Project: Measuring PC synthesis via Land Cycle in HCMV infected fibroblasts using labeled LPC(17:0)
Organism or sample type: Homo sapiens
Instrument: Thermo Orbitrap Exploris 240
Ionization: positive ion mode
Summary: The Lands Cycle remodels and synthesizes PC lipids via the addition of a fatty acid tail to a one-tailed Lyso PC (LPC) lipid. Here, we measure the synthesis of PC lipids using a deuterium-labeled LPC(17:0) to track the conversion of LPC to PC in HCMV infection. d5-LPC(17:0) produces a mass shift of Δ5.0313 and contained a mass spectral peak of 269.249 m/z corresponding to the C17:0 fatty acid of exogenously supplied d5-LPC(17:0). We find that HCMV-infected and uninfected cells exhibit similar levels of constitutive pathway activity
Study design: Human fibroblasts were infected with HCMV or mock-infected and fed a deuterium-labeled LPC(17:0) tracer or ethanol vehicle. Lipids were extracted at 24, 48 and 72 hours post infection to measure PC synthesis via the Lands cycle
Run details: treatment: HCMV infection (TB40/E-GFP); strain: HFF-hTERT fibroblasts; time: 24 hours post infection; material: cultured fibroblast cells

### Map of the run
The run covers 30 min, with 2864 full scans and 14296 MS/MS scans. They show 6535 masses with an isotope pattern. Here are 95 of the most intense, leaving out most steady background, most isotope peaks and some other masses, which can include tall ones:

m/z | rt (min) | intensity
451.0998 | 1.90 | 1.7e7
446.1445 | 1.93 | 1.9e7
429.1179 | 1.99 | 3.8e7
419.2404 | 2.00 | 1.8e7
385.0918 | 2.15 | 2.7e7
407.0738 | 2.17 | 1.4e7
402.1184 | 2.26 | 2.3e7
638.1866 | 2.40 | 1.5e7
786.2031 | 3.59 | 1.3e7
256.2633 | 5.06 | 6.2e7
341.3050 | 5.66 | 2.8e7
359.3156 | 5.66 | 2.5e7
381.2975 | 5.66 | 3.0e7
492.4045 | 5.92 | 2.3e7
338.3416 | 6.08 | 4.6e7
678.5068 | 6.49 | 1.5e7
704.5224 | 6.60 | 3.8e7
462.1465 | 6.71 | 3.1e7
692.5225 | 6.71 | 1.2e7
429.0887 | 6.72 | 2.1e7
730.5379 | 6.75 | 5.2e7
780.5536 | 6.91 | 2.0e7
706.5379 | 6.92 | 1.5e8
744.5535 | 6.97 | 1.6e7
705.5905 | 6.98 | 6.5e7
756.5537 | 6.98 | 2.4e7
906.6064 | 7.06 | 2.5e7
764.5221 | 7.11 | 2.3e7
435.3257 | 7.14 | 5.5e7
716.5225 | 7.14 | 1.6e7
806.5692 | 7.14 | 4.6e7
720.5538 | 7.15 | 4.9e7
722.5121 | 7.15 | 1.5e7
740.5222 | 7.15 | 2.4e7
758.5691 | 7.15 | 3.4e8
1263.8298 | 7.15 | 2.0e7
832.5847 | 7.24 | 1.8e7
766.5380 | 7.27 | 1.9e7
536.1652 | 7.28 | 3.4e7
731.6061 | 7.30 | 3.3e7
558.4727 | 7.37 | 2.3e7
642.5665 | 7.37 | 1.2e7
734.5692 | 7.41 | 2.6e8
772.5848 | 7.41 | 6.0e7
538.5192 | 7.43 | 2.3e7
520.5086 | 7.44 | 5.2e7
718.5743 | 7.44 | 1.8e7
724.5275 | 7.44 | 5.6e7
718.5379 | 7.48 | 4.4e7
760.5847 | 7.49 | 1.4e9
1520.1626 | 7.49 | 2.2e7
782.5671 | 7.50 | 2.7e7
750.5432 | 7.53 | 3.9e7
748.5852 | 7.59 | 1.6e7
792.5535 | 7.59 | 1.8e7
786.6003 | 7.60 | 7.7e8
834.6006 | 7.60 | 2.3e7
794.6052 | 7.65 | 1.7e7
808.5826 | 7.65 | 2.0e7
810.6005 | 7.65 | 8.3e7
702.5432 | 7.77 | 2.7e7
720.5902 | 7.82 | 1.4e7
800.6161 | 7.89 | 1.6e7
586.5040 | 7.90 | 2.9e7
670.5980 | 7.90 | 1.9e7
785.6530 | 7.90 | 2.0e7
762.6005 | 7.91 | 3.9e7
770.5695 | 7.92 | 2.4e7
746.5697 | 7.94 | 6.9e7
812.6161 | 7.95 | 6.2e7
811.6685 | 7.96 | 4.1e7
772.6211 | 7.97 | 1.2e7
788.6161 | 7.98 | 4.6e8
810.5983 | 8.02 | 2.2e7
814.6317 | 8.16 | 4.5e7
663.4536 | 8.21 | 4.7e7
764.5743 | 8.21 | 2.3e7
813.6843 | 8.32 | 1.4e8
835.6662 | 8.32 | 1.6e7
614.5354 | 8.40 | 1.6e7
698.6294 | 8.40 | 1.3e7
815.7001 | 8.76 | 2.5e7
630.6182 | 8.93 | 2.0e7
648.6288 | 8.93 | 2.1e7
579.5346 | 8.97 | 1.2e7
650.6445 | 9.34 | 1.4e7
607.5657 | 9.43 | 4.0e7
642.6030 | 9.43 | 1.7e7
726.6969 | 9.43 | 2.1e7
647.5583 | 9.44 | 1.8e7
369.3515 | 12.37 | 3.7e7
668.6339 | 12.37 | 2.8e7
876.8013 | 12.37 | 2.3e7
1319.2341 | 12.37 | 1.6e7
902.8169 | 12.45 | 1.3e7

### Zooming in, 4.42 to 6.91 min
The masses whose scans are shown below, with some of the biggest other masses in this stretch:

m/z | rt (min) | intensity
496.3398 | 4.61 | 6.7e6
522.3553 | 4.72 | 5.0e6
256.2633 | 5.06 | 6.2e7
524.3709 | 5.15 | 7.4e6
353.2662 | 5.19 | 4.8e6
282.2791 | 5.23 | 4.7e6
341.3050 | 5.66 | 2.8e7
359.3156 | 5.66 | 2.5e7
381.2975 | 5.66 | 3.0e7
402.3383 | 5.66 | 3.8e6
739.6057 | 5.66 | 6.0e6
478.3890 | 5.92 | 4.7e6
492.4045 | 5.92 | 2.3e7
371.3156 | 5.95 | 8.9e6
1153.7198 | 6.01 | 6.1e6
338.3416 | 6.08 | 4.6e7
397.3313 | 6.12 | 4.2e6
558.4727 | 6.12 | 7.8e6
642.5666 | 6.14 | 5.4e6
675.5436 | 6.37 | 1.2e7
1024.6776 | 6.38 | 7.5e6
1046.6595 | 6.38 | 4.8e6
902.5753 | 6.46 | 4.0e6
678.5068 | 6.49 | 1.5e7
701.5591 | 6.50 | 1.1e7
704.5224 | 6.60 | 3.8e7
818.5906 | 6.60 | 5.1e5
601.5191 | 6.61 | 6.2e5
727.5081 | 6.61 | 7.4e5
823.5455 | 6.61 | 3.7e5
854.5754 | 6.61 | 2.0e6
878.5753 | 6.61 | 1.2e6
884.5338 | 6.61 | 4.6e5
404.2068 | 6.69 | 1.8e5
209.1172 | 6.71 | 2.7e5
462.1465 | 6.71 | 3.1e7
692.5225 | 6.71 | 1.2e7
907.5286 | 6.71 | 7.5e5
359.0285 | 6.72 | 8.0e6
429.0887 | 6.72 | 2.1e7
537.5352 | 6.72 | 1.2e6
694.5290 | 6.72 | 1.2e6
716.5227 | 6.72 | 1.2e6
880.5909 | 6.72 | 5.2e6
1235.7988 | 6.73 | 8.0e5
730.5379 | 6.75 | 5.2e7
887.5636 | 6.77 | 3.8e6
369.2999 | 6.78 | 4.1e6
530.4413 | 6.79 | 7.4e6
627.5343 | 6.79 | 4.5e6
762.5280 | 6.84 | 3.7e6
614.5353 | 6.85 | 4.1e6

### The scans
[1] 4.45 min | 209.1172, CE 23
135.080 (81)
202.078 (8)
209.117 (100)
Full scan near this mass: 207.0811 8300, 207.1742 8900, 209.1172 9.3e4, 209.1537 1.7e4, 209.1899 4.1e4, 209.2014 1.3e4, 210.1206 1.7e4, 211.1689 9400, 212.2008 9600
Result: Ion formula C12H17O3+; adduct and structure open.
Peaks:
- 209.117 C12H17O3+ (precursor)
- 135.080 C9H11O+ loss of C3H6O2

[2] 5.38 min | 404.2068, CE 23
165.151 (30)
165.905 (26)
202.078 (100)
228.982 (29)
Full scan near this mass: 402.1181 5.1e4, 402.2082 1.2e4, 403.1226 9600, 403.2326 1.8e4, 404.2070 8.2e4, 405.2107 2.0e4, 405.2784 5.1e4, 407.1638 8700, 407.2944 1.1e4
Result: Tentative composition C22H30NO6+.
Peaks:
- 202.078 C16H10+•

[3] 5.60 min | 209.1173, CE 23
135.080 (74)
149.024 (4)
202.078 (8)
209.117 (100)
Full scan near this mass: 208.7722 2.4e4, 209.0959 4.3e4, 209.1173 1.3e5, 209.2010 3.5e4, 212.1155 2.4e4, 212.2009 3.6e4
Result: Ion C12H17O3+, likely [M+H]+ of C12H16O3; structure open.
Peaks:
- 209.117 C12H17O3+ (precursor)
- 135.080 C9H11O+ loss of C3H6O2

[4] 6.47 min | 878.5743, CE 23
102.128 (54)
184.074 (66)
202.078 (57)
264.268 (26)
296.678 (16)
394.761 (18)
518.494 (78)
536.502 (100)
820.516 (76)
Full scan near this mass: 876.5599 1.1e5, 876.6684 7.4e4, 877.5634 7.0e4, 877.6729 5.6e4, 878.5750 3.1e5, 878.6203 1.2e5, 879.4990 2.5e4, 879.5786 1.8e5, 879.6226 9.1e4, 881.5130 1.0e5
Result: Tentative composition C45H85NO13P+. A better scan would help confirm this.
Peaks:
- 536.502 C34H66NO3+
- 518.494 C34H64NO2+
- 264.268 C18H34N+
- 184.074 C5H15NO4P+

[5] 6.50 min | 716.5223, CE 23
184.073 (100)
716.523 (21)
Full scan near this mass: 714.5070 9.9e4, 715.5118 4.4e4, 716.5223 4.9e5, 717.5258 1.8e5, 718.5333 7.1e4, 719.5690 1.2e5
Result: Ion C39H75NO8P+, likely [M+H]+ of C39H74NO8P; structure open. Class: Glycerophospholipids.
Peaks:
- 716.523 C39H75NO8P+ (precursor)
- 184.073 C5H15NO4P+

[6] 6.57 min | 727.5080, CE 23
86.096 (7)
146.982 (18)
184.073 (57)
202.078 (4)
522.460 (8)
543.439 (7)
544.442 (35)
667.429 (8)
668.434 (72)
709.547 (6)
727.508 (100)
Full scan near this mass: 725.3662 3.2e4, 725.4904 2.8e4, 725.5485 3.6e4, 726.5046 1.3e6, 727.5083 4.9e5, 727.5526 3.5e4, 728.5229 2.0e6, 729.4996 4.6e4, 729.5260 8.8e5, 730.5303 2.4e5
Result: Ion formula C38H74NNaO8P+; adduct and structure open. Class: Glycerophospholipids. The selected precursor is its M+1 isotope peak.

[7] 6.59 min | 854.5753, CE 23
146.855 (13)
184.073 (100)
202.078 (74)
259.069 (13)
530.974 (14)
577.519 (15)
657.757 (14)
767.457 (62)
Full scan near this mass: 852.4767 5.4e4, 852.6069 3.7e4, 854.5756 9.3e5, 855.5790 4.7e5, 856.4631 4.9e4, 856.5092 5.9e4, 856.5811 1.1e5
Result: Tentative composition C43H85NO13P+. Class: Glycerophospholipids. This ion alone may not settle the call.
Peaks:
- 577.519 C37H69O4+
- 259.069 C10H13NO7+•
- 184.073 C5H15NO4P+

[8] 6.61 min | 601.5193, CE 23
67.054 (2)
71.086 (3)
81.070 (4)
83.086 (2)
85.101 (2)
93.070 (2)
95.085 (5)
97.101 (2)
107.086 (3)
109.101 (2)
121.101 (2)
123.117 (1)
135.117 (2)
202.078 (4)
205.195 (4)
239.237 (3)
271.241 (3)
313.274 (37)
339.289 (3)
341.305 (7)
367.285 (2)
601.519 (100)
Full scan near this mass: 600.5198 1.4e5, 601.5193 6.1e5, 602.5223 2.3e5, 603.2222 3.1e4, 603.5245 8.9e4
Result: Tentative composition C39H69O4+.
Peaks:
- 601.519 C39H69O4+ (precursor)
- 367.285 C22H39O4+
- 341.305 C21H41O3+
- 339.289 C21H39O3+
- 313.274 C19H37O3+
- 271.241 C20H31+
- 239.237 C16H31O+
- 205.195 C15H25+
- 135.117 C10H15+
- 121.101 C9H13+
- 109.101 C8H13+
- 107.086 C8H11+
- 97.101 C7H13+
- 95.085 C7H11+
- 93.070 C7H9+
- 85.101 C6H13+
- 83.086 C6H11+
- 81.070 C6H9+
- 71.086 C5H11+
- 67.054 C5H7+

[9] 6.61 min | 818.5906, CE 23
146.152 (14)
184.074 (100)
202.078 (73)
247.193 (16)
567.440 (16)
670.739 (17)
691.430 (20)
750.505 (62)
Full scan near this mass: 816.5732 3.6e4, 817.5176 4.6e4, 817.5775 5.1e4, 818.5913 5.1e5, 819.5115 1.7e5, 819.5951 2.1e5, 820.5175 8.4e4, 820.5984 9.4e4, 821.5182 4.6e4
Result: Probably PC 36:2;O2, C44H84NO10P, as [M+H]+.
Peaks:
- 567.440 C33H62NO4P+•
- 247.193 C16H25NO+•
- 184.074 C5H15NO4P+

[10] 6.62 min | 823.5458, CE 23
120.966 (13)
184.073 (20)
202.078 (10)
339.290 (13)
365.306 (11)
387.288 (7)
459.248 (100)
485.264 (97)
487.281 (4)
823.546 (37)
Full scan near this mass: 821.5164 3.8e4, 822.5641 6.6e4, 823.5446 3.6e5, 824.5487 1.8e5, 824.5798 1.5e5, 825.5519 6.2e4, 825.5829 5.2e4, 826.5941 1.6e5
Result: Tentative composition C44H81NaO10P+.
Peaks:
- 823.546 C44H81NaO10P+ (precursor)
- 485.264 C23H43NaO7P+
- 459.248 C21H41NaO7P+
- 365.306 C23H41O3+
- 339.290 C21H39O3+

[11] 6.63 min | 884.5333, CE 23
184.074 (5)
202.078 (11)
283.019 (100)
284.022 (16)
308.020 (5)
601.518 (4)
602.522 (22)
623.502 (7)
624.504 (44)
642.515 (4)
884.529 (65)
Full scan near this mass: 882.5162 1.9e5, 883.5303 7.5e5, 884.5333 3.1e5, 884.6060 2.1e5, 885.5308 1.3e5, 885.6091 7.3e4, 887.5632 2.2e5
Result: Probably PI 36:3, C45H81O13P, as [M+Na]+. The selected precursor is its M+1 isotope peak.

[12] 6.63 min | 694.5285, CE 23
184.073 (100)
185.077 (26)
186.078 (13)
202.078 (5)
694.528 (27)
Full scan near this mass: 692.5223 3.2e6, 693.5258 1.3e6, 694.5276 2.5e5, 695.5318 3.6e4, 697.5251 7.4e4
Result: [M+H]+ of PC 29:0, C37H74NO8P. The selected precursor is its M+2 isotope peak.

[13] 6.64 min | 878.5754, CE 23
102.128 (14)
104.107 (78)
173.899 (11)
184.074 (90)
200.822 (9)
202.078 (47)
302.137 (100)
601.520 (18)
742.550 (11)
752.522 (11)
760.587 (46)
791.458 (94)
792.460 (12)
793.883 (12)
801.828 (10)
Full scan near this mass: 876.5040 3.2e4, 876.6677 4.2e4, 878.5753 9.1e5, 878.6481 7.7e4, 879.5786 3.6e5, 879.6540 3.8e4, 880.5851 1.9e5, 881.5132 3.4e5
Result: Tentatively the lipid PI 34:1 (C43H81O13P, [M+CH3CN+H]+). This ion alone may not settle the call.
Peaks:
- 760.587 C42H83NO8P+
- 752.522 C42H75NO8P+
- 742.550 C42H79O8P+•
- 601.520 C39H69O4+
- 302.137 C10H25NO7P+
- 184.074 C5H15NO4P+
- 104.107 C5H14NO+
- 102.128 C6H16N+

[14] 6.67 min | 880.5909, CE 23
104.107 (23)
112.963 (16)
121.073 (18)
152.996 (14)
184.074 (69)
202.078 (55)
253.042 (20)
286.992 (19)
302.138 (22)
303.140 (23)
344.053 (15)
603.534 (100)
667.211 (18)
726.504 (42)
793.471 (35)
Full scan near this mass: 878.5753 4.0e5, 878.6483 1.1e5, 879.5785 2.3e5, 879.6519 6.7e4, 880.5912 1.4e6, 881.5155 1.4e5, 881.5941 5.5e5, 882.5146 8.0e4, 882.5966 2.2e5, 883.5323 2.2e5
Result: Tentative composition C45H87NO13P+.
Peaks:
- 603.534 C39H71O4+
- 344.053 C13H15NO8P+
- 302.138 C17H20NO4+
- 184.074 C5H15NO4P+

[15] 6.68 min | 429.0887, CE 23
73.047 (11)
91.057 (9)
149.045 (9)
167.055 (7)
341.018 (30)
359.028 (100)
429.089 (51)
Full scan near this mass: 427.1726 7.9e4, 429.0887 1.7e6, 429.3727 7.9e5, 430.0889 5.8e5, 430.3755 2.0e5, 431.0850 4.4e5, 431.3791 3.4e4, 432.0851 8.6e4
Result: Reads as siloxane background ion.

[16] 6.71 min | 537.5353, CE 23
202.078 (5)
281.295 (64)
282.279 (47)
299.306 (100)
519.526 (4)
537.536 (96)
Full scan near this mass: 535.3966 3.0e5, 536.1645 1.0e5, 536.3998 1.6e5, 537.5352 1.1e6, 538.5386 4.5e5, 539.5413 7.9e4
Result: [M+H]+ of C34H68N2O2; a weak lead is N-[2-(hexadecanoylamino)ethyl]hexadecanamide, CCCCCCCCCCCCCCCC(=O)NCCNC(=O)CCCCCCCCCCCCCCC or something close to it. Class: Fatty Acyls.
Chance of each structure for C34H68N2O2 [M+H]+:
- 28% N-[2-(hexadecanoylamino)ethyl]hexadecanamide, CCCCCCCCCCCCCCCC(=O)NCCNC(=O)CCCCCCCCCCCCCCC
- 3% 2-hexyl-N-[2-(2-hexyldecanoylamino)ethyl]decanamide, CCCCCCCCC(CCCCCC)C(=O)NCCNC(=O)C(CCCCCC)CCCCCCCC
- 69% none of these
Peaks:
- 537.536 C34H69N2O2+ (precursor)
- 299.306 C18H39N2O+
- 282.279 C18H36NO+
- 281.295 C18H37N2+

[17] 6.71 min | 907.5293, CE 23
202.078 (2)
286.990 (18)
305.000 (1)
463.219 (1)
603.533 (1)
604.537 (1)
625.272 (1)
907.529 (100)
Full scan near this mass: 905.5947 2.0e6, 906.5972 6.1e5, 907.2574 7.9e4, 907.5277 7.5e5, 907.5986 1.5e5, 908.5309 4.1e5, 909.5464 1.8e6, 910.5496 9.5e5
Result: Ion formula C47H81NaO13P+; adduct and structure open. A better scan would help confirm this.

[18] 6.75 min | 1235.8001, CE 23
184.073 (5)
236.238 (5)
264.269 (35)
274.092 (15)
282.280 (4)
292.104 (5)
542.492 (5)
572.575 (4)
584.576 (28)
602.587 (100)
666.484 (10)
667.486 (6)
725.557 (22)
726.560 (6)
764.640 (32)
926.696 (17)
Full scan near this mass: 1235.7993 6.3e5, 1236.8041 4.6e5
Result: Ion formula C63H115N2O21+; adduct and structure open. Some main peaks are unassigned, so the spectrum may be mixed.

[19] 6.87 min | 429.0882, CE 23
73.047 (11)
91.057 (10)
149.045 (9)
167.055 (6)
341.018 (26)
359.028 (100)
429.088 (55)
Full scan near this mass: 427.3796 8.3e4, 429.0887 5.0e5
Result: Reads as siloxane background ion.

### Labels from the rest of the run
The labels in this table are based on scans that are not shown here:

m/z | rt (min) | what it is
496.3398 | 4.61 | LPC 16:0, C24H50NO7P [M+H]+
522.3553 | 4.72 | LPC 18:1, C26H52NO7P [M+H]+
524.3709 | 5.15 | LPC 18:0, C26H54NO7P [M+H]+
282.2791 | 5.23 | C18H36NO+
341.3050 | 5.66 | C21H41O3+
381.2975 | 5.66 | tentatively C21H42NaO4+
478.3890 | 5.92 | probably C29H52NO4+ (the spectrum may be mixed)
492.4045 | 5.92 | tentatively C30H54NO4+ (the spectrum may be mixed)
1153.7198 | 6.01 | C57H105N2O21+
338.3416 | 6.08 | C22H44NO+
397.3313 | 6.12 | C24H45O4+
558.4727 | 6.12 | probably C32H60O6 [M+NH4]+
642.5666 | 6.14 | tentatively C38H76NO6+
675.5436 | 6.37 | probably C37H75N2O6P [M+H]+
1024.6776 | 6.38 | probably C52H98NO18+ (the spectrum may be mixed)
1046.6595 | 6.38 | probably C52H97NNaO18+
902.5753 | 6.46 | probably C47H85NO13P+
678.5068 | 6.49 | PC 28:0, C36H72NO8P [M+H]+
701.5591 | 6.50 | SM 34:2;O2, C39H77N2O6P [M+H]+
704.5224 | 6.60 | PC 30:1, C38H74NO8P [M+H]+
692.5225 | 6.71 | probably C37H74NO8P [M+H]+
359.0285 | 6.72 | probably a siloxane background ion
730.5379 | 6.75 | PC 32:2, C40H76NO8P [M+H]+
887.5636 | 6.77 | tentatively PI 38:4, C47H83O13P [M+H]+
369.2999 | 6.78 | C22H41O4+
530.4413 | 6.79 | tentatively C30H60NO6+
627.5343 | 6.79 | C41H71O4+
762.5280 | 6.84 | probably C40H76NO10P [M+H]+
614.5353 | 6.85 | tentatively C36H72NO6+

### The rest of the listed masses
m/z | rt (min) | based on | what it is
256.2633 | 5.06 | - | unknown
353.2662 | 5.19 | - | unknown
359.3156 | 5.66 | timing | probably [M+H]+ of the molecule that gives 381.2975 (tentatively C21H42O4)
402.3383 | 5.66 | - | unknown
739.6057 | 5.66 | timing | probably [2M+Na]+ of the molecule that gives 381.2975 (tentatively C21H42O4)
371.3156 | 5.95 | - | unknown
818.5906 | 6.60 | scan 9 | likely PC 36:2;O2, C44H84NO10P [M+H]+
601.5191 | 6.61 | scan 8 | tentatively C39H69O4+
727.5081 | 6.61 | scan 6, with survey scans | probably an isotope peak of 726.5046
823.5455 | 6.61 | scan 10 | tentatively C44H81NaO10P+
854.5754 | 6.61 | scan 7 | tentatively C43H85NO13P+
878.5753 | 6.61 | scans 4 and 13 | tentatively PI 34:1, C43H81O13P [M+CH3CN+H]+
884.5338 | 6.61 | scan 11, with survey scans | probably an isotope peak of 883.5309
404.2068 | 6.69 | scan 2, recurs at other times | tentatively C22H30NO6+ (perhaps background, or a peak's tail)
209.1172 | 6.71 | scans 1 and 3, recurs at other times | probably C12H16O3 [M+H]+ (perhaps background, or a peak's tail)
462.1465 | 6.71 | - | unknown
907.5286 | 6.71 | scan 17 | probably C47H81NaO13P+
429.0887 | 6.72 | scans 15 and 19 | probably a siloxane background ion
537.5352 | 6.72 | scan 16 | tentatively N-[2-(hexadecanoylamino)ethyl]hexadecanamide or an isomer, C34H68N2O2 [M+H]+, usually a lab contaminant
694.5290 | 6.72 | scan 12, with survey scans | probably an isotope peak of 692.5225
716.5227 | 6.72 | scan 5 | probably C39H74NO8P [M+H]+
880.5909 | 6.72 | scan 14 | tentatively C45H87NO13P+
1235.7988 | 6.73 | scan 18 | probably C63H115N2O21+ (the spectrum may be mixed)

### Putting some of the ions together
- At 5.66 min, 3 masses probably come from one molecule, C21H42O4: 381.2975 [M+Na]+, 359.3156 [M+H]+ and 739.6057 [2M+Na]+.